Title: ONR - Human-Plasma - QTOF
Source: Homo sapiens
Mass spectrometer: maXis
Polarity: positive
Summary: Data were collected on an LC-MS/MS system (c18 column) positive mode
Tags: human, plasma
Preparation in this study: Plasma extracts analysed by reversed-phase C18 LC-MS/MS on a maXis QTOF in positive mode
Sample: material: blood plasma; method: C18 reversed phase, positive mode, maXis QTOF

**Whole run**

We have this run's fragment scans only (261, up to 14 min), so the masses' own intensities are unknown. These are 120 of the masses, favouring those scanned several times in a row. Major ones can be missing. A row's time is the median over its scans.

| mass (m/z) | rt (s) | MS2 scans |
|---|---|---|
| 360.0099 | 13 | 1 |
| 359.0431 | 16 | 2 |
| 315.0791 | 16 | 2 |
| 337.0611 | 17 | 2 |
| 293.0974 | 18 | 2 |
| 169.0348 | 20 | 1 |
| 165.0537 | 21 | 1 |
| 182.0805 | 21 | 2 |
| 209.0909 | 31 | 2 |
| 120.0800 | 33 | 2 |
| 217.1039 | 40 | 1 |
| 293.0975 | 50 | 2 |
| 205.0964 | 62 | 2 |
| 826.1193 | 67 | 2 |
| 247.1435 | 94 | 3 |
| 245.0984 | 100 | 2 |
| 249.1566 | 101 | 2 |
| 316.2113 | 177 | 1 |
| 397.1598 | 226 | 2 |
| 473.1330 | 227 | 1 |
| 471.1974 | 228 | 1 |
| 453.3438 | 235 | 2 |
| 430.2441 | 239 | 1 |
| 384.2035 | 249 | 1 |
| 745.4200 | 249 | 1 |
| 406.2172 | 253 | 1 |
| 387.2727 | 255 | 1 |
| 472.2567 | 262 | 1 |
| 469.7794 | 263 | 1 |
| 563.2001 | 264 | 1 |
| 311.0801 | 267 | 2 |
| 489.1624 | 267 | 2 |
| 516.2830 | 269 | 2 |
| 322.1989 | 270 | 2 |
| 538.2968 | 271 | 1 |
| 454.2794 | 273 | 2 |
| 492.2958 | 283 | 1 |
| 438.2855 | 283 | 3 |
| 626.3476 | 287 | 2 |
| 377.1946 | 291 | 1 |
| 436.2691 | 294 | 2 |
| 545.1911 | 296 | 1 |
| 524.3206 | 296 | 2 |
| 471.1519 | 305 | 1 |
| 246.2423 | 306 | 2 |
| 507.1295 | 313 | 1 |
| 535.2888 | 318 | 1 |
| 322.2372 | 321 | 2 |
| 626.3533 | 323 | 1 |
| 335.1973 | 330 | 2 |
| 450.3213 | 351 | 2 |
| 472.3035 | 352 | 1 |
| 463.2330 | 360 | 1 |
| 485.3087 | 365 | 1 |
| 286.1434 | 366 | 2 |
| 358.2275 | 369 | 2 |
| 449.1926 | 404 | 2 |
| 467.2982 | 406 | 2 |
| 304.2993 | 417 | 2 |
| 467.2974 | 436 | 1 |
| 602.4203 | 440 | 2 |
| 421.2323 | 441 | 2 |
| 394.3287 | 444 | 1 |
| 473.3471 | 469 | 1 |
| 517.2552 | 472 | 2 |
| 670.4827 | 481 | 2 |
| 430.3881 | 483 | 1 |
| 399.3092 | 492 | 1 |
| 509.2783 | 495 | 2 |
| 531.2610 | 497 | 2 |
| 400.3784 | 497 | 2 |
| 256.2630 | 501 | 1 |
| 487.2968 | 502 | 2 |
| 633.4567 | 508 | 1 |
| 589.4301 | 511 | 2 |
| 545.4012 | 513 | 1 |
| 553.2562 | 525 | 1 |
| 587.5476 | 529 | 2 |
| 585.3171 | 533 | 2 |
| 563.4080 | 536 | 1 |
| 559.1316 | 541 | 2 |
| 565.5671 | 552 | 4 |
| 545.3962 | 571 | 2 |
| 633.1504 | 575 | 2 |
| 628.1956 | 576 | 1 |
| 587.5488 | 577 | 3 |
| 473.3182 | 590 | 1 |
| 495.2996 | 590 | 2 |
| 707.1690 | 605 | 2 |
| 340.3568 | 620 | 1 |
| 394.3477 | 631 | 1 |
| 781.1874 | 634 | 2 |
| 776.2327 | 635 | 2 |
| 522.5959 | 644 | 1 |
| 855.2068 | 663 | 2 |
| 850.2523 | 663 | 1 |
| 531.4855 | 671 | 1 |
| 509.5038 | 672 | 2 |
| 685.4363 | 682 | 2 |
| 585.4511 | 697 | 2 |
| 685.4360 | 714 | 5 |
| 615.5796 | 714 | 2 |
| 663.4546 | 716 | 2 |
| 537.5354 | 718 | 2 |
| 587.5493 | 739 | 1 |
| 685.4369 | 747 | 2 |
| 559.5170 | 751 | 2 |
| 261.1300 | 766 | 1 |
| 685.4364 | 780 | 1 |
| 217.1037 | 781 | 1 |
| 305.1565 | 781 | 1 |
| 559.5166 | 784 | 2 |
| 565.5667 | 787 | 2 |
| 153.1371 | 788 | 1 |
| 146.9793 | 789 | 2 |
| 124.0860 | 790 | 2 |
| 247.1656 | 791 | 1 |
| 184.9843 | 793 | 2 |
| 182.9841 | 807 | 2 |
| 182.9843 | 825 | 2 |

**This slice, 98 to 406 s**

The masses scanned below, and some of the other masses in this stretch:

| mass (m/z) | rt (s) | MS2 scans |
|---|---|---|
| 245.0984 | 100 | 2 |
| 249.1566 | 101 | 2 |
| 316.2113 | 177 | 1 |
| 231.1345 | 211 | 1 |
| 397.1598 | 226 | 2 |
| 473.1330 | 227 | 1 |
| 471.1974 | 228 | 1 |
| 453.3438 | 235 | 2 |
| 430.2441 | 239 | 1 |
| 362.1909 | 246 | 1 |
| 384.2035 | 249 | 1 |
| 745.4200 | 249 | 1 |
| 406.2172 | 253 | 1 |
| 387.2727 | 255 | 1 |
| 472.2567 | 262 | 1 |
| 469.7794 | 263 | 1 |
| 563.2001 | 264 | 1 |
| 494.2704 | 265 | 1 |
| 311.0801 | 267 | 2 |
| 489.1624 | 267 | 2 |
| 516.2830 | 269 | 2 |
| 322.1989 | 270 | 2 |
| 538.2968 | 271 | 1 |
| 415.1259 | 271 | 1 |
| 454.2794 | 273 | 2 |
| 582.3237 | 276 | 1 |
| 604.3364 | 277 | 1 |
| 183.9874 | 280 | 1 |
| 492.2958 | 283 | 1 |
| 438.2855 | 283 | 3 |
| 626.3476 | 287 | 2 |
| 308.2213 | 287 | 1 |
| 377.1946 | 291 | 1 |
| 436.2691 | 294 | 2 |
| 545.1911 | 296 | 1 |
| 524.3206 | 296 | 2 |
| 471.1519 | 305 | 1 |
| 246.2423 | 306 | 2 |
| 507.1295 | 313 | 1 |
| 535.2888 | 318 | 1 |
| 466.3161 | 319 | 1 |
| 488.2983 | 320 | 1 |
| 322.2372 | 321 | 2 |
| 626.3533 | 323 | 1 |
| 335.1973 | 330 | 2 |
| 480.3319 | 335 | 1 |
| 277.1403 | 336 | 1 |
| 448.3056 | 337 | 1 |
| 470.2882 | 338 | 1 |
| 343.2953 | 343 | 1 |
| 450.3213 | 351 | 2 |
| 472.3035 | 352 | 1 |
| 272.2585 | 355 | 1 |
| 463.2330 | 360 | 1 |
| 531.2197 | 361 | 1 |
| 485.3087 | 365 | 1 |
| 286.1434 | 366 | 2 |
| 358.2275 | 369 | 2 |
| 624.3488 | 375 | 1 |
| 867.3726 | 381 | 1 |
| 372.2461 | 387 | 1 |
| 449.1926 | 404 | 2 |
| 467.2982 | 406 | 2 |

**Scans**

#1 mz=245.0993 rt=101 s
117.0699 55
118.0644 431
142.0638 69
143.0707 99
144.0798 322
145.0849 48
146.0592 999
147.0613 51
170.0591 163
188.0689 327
Fragments with one fitting formula: 118.0644 C8H8N+, 117.0699 C9H9+. Formula: undetermined. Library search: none.

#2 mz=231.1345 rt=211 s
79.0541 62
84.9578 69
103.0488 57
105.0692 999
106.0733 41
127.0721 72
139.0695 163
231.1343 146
[M+H]+ of C11H14N6; best candidate, uncertain: 2-N-[(2-methylphenyl)methyl]-1,3,5-triazine-2,4,6-triamine, Cc1ccccc1CNc1nc(N)nc(N)n1. Confidence 0.50.
Chance of each structure for C11H14N6 [M+H]+: 2-N-[(2-methylphenyl)methyl]-1,3,5-triazine-2,4,6-triamine, Cc1ccccc1CNc1nc(N)nc(N)n1 (0.50) | 2-N-[(4-methylphenyl)methyl]-1,3,5-triazine-2,4,6-triamine, Cc1ccc(CNc2nc(N)nc(N)n2)cc1 (0.04) | not listed (0.46)

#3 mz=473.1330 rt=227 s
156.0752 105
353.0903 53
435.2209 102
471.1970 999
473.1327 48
Likely formula C18H24N4O9S ([M+H]+, ion C18H25N4O9S+). Much of the strong signal is not assigned to this ion.

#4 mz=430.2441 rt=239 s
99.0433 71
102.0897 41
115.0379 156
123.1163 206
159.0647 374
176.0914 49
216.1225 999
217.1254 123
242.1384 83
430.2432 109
[M+H]+ of C21H35NO8, probably COC(=O)CCC(=O)OCCN1C(C)(C)CC(OC(=O)CCC(=O)OC)CC1(C)C. Confidence 0.78. Class: Carboxylic acids and derivatives.
Chance of each structure for C21H35NO8 [M+H]+: COC(=O)CCC(=O)OCCN1C(C)(C)CC(OC(=O)CCC(=O)OC)CC1(C)C (0.78) | not listed (0.22)

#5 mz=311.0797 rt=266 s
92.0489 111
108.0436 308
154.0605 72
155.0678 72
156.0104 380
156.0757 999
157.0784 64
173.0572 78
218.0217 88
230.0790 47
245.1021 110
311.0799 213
[M+H]+ of C12H14N4O4S, probably Sulfadimethoxine, COc1cc(NS(=O)(=O)c2ccc(N)cc2)nc(OC)n1. Confidence 0.79.
Chance of each structure for C12H14N4O4S [M+H]+: Sulfadimethoxine, COc1cc(NS(=O)(=O)c2ccc(N)cc2)nc(OC)n1 (0.79) | sulphamoprine, COc1cc(OC)nc(NS(=O)(=O)c2ccc(N)cc2)n1 (0.09) | Sulfadoxine, COc1ncnc(NS(=O)(=O)c2ccc(N)cc2)c1OC (0.05) | not listed (0.07)

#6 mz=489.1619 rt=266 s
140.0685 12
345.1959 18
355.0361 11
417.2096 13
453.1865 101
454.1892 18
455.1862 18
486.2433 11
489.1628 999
Best ion formula, uncertain: C24H31ClNaO7+. A better scan would help confirm this. Confidence 0.73.

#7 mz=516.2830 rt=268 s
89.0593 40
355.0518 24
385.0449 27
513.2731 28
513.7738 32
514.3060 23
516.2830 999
Best ion formula, uncertain: C22H46NO10S+. A better scan would help confirm this.

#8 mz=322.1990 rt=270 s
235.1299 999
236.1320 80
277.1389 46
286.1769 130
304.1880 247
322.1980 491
Mass differences fit H2O to 304.1880, 2 H2O to 286.1769. Tentative formulas, best first: C18H28NO4+, score 0.78; C16H29NNaO4+, score 0.20. Top candidate: [M+H]+ of C18H27NO4. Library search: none.

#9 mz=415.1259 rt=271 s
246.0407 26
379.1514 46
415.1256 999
Best ion formula, uncertain: C25H25ClNaS+. A better scan would help confirm this.

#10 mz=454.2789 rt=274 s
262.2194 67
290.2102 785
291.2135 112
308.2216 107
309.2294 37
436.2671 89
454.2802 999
Mass differences fit H2O to 436.2671, C6H10O4 to 308.2216. Likely formula C24H39NO7 ([M+H]+, ion C24H40NO7+). Confidence 0.87.

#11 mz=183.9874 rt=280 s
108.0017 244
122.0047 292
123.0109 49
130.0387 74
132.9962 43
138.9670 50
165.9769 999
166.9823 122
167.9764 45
Mass differences fit H2O to 165.9769. [M+H]+ of C7H5NOS2; best candidate, uncertain: 2-hydroxysulfanyl-1,3-benzothiazole, OSc1nc2ccccc2s1. Confidence 0.60.
Chance of each structure for C7H5NOS2 [M+H]+: 2-hydroxysulfanyl-1,3-benzothiazole, OSc1nc2ccccc2s1 (0.60) | not listed (0.40)

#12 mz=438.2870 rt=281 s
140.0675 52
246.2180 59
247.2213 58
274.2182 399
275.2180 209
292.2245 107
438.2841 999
Best ion formula, uncertain: C24H40NO6+. A better scan would help confirm this.

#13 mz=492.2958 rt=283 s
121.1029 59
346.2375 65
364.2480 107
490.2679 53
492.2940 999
Mass differences fit C6H10O4 to 346.2375. Best ion formula, uncertain: C27H42NO7+. A better scan would help confirm this. Confidence 0.80.

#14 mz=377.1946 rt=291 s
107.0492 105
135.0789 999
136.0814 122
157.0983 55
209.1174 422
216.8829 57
[M+H]+ of C21H28O6, probably Bisphenol A bis(2,3-dihydroxypropyl) ether, CC(C)(c1ccc(OCC(O)CO)cc1)c1ccc(OCC(O)CO)cc1. Confidence 0.85.
Chance of each structure for C21H28O6 [M+H]+: Bisphenol A bis(2,3-dihydroxypropyl) ether, CC(C)(c1ccc(OCC(O)CO)cc1)c1ccc(OCC(O)CO)cc1 (0.85) | not listed (0.15)

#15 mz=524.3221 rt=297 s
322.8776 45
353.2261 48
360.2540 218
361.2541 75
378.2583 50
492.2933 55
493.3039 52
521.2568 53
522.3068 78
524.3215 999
Mass differences fit CH4O to 492.2933. Likely formula C28H45NO8 ([M+H]+, ion C28H46NO8+). Confidence 0.89.

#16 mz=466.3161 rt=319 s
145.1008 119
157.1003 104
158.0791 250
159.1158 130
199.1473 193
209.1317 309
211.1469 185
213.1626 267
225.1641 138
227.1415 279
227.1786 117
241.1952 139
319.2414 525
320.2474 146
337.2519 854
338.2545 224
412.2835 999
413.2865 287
Putatively glycocholic acid (C26H43NO6, [M+H]+): CC(CCC(O)=NCC(=O)O)C1CCC2C3C(O)CC4CC(O)CCC4(C)C3CC(O)C12C

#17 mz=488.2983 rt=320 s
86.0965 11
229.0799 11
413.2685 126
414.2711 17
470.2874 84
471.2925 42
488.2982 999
Appears at about the same time as scan 16, and together they fit one molecule, C26H43NO6, as [M+H]+ there and [M+Na]+ here. Mass differences fit H2O to 470.2874. Likely glycocholic acid, CC(CCC(=O)NCC(=O)O)C1CCC2C3C(O)CC4CC(O)CCC4(C)C3CC(O)C12C or a close isomer (C26H43NO6, [M+Na]+). Confidence 0.81.
Chance of each structure for C26H43NO6 [M+Na]+: glycocholic acid, CC(CCC(=O)NCC(=O)O)C1CCC2C3C(O)CC4CC(O)CCC4(C)C3CC(O)C12C (0.39) | CC(CCC(=O)NCC(=O)O)C1CCC2C3CC(O)C4CC(O)CCC4(C)C3CC(O)C12C (0.11) | CC(CCC(=O)NCC(=O)O)C1CCC2C3(O)CCC4CC(O)CCC4(C)C3CC(O)C12C (0.05) | not listed (0.45)

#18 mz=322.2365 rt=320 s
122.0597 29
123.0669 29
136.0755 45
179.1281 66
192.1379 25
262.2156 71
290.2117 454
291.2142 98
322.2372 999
Mass differences fit C2H4O2 to 262.2156. [M+H]+ of C19H31NO3; a weak lead is methyl 12-(5-hydroxy-6-methyl-2-pyridinyl)dodecanoate, COC(=O)CCCCCCCCCCCc1ccc(O)c(C)n1 or something close to it. Confidence 0.50.
Chance of each structure for C19H31NO3 [M+H]+: methyl 12-(5-hydroxy-6-methyl-2-pyridinyl)dodecanoate, COC(=O)CCCCCCCCCCCc1ccc(O)c(C)n1 (0.27) | not listed (0.73)

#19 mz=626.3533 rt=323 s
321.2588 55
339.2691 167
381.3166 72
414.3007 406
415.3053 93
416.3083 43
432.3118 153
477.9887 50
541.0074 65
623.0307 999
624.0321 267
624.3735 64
Likely formula C32H51NO11 ([M+H]+, ion C32H52NO11+). Much of the strong signal is not assigned to this ion.

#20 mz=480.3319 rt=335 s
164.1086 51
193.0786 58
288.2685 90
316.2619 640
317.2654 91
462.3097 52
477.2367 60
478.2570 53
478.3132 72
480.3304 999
Tentative formulas, best first: C27H46NO6+, score 0.49. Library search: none.

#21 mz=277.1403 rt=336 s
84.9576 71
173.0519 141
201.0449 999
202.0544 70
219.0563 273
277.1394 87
The ion is C14H22NaO4+. Another ion of the same compound would help confirm this. Much of the strong signal is not assigned to this ion.

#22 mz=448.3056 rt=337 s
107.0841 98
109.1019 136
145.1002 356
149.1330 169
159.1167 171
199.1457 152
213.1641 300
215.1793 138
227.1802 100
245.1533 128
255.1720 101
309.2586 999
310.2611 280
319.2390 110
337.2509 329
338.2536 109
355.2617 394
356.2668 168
The ion is C26H42NO5+. Confidence 1.00. Class: Steroids and steroid derivatives.

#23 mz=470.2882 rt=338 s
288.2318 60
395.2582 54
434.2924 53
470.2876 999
Likely formula C26H41NO5 ([M+Na]+, ion C26H41NNaO5+). Confidence 0.89. Class: Steroids and steroid derivatives. Another ion of the same compound would help confirm this.

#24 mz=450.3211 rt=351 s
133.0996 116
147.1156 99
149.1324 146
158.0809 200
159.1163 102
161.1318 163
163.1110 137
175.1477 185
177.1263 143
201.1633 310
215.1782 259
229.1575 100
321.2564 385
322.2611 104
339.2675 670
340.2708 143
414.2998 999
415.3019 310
Mass differences fit 2 H2O to 414.2998. [M+H]+ of C26H43NO5, probably Glycoursodeoxycholic acid, CC(CCC(=O)NCC(=O)O)C1CCC2C3C(O)CC4CC(O)CCC4(C)C3CCC12C. Confidence 0.84. Class: Steroids and steroid derivatives.
Chance of each structure for C26H43NO5 [M+H]+: Glycoursodeoxycholic acid, CC(CCC(=O)NCC(=O)O)C1CCC2C3C(O)CC4CC(O)CCC4(C)C3CCC12C (0.84) | glycodeoxycholic acid, CC(CCC(=O)NCC(=O)O)C1CCC2C3CCC4CC(O)CCC4(C)C3CC(O)C12C (0.03) | not listed (0.13)

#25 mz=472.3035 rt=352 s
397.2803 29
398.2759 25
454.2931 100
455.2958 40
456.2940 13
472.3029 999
Elutes with scan 24, and together they fit one molecule, C26H43NO5, as [M+H]+ there and [M+Na]+ here. Mass differences fit H2O to 454.2931. [M+Na]+ of C26H43NO5; a weak lead is Glycoursodeoxycholic acid, CC(CCC(=O)NCC(=O)O)C1CCC2C3C(O)CC4CC(O)CCC4(C)C3CCC12C or something close to it. Confidence 0.53.

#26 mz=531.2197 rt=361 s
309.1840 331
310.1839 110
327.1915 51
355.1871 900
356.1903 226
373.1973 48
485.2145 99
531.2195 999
Mass differences fit CH2O2 to 485.2145, C6H8O6 to 355.1871. Likely formula C26H36O10 ([M+Na]+, ion C26H36NaO10+). Confidence 0.89.

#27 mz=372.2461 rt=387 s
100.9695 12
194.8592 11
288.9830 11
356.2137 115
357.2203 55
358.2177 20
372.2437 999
Best ion formula, uncertain: C25H30N3+. A better scan would help confirm this.

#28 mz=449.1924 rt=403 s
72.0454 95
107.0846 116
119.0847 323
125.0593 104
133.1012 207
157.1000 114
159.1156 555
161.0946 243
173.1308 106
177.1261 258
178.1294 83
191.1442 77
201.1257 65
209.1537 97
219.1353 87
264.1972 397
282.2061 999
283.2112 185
Fragments with one fitting formula: 159.1156 C12H15+, 157.1000 C12H13+, 133.1012 C10H13+, 119.0847 C9H11+, 107.0846 C8H11+. Formula: undetermined. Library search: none.

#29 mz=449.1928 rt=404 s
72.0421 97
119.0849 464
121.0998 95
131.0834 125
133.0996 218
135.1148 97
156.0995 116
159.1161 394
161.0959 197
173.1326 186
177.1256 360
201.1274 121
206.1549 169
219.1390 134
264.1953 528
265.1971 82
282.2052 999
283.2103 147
Fragments with one fitting formula: 159.1161 C12H15+, 119.0849 C9H11+. Formula: undetermined. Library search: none.

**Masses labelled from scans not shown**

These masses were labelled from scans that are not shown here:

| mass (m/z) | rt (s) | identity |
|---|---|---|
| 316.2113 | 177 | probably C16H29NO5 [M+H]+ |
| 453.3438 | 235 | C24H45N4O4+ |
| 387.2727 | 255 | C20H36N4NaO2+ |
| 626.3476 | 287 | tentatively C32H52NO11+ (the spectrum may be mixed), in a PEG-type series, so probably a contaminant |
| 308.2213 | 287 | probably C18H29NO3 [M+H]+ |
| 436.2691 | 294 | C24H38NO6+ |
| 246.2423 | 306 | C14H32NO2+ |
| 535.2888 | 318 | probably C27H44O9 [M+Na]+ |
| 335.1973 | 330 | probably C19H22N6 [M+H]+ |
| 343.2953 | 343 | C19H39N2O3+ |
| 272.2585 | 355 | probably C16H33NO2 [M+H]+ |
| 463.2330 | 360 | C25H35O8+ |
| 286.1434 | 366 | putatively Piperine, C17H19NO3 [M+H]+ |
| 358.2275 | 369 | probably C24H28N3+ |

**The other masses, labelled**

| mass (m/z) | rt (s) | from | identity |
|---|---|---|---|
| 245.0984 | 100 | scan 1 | unknown |
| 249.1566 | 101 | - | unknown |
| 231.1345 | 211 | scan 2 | tentatively 2-N-[(2-methylphenyl)methyl]-1,3,5-triazine-2,4,6-triamine, C11H14N6 [M+H]+ |
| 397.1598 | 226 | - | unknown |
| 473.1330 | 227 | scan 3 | probably C18H24N4O9S [M+H]+ (the spectrum may be mixed) |
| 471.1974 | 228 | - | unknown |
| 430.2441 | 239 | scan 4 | likely COC(=O)CCC(=O)OCCN1C(C)(C)CC(OC(=O)CCC(=O)OC)CC1(C)C, C21H35NO8 [M+H]+, usually a lab contaminant |
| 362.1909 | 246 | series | likely an ethoxylated polymer, in a series with steps of C2H4O |
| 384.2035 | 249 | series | likely an ethoxylated polymer, in a series with steps of C2H4O |
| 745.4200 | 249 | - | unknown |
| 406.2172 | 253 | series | likely an ethoxylated polymer, in a series with steps of C2H4O |
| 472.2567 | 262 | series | likely an ethoxylated polymer, in a series with steps of C2H4O |
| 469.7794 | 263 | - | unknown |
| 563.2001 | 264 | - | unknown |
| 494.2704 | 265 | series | likely an ethoxylated polymer, in a series with steps of C2H4O |
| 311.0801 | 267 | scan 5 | likely Sulfadimethoxine, C12H14N4O4S [M+H]+, often an added standard |
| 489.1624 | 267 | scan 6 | tentatively C24H31ClNaO7+ |
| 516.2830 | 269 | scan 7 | tentatively C22H46NO10S+, in a PEG-type series, so probably a contaminant |
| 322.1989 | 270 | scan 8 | unknown |
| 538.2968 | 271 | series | likely an ethoxylated polymer, in a series with steps of C2H4O |
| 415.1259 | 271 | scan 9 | tentatively C25H25ClNaS+ |
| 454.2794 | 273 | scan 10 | probably C24H39NO7 [M+H]+ |
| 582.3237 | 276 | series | likely an ethoxylated polymer, in a series with steps of C2H4O |
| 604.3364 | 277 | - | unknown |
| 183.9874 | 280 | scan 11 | tentatively 2-hydroxysulfanyl-1,3-benzothiazole, C7H5NOS2 [M+H]+, usually a lab contaminant |
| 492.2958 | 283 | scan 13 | tentatively C27H42NO7+ |
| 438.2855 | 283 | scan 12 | tentatively C24H40NO6+ |
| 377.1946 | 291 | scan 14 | likely Bisphenol A bis(2,3-dihydroxypropyl) ether, C21H28O6 [M+H]+, usually a lab contaminant |
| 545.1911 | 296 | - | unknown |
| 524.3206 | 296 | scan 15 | probably C28H45NO8 [M+H]+ |
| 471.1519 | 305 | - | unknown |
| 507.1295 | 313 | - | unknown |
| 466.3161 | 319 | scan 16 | putatively glycocholic acid, C26H43NO6 [M+H]+ |
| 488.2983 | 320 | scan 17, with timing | probably [M+Na]+ of the molecule that gives 466.3161 (putatively glycocholic acid) |
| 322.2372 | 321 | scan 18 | tentatively methyl 12-(5-hydroxy-6-methyl-2-pyridinyl)dodecanoate or an isomer, C19H31NO3 [M+H]+ |
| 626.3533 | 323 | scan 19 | probably C32H51NO11 [M+H]+ (the spectrum may be mixed) |
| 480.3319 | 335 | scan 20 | unknown |
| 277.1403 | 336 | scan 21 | probably C14H22NaO4+ (the spectrum may be mixed) |
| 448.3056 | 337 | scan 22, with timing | probably [M+H]+ of the molecule that gives 470.2882 (C26H41NO5) |
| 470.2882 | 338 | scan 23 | probably C26H41NO5 [M+Na]+ |
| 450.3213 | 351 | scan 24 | likely Glycoursodeoxycholic acid, C26H43NO5 [M+H]+ |
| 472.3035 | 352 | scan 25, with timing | probably [M+Na]+ of the molecule that gives 450.3213 (likely Glycoursodeoxycholic acid) |
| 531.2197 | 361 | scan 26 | probably C26H36O10 [M+Na]+ |
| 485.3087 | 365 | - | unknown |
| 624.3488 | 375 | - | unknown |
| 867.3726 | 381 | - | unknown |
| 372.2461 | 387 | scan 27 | tentatively C25H30N3+ |
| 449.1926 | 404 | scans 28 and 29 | unknown |
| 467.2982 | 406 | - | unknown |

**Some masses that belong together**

- At 319 s, 2 masses probably come from one molecule, putatively glycocholic acid (C26H43NO6): 466.3161 [M+H]+ and 488.2983 [M+Na]+.
- At 338 s, 2 masses probably come from one molecule, C26H41NO5: 470.2882 [M+Na]+ and 448.3056 [M+H]+.
- At 351 s, 2 masses probably come from one molecule, likely Glycoursodeoxycholic acid (C26H43NO5): 450.3213 [M+H]+ and 472.3035 [M+Na]+.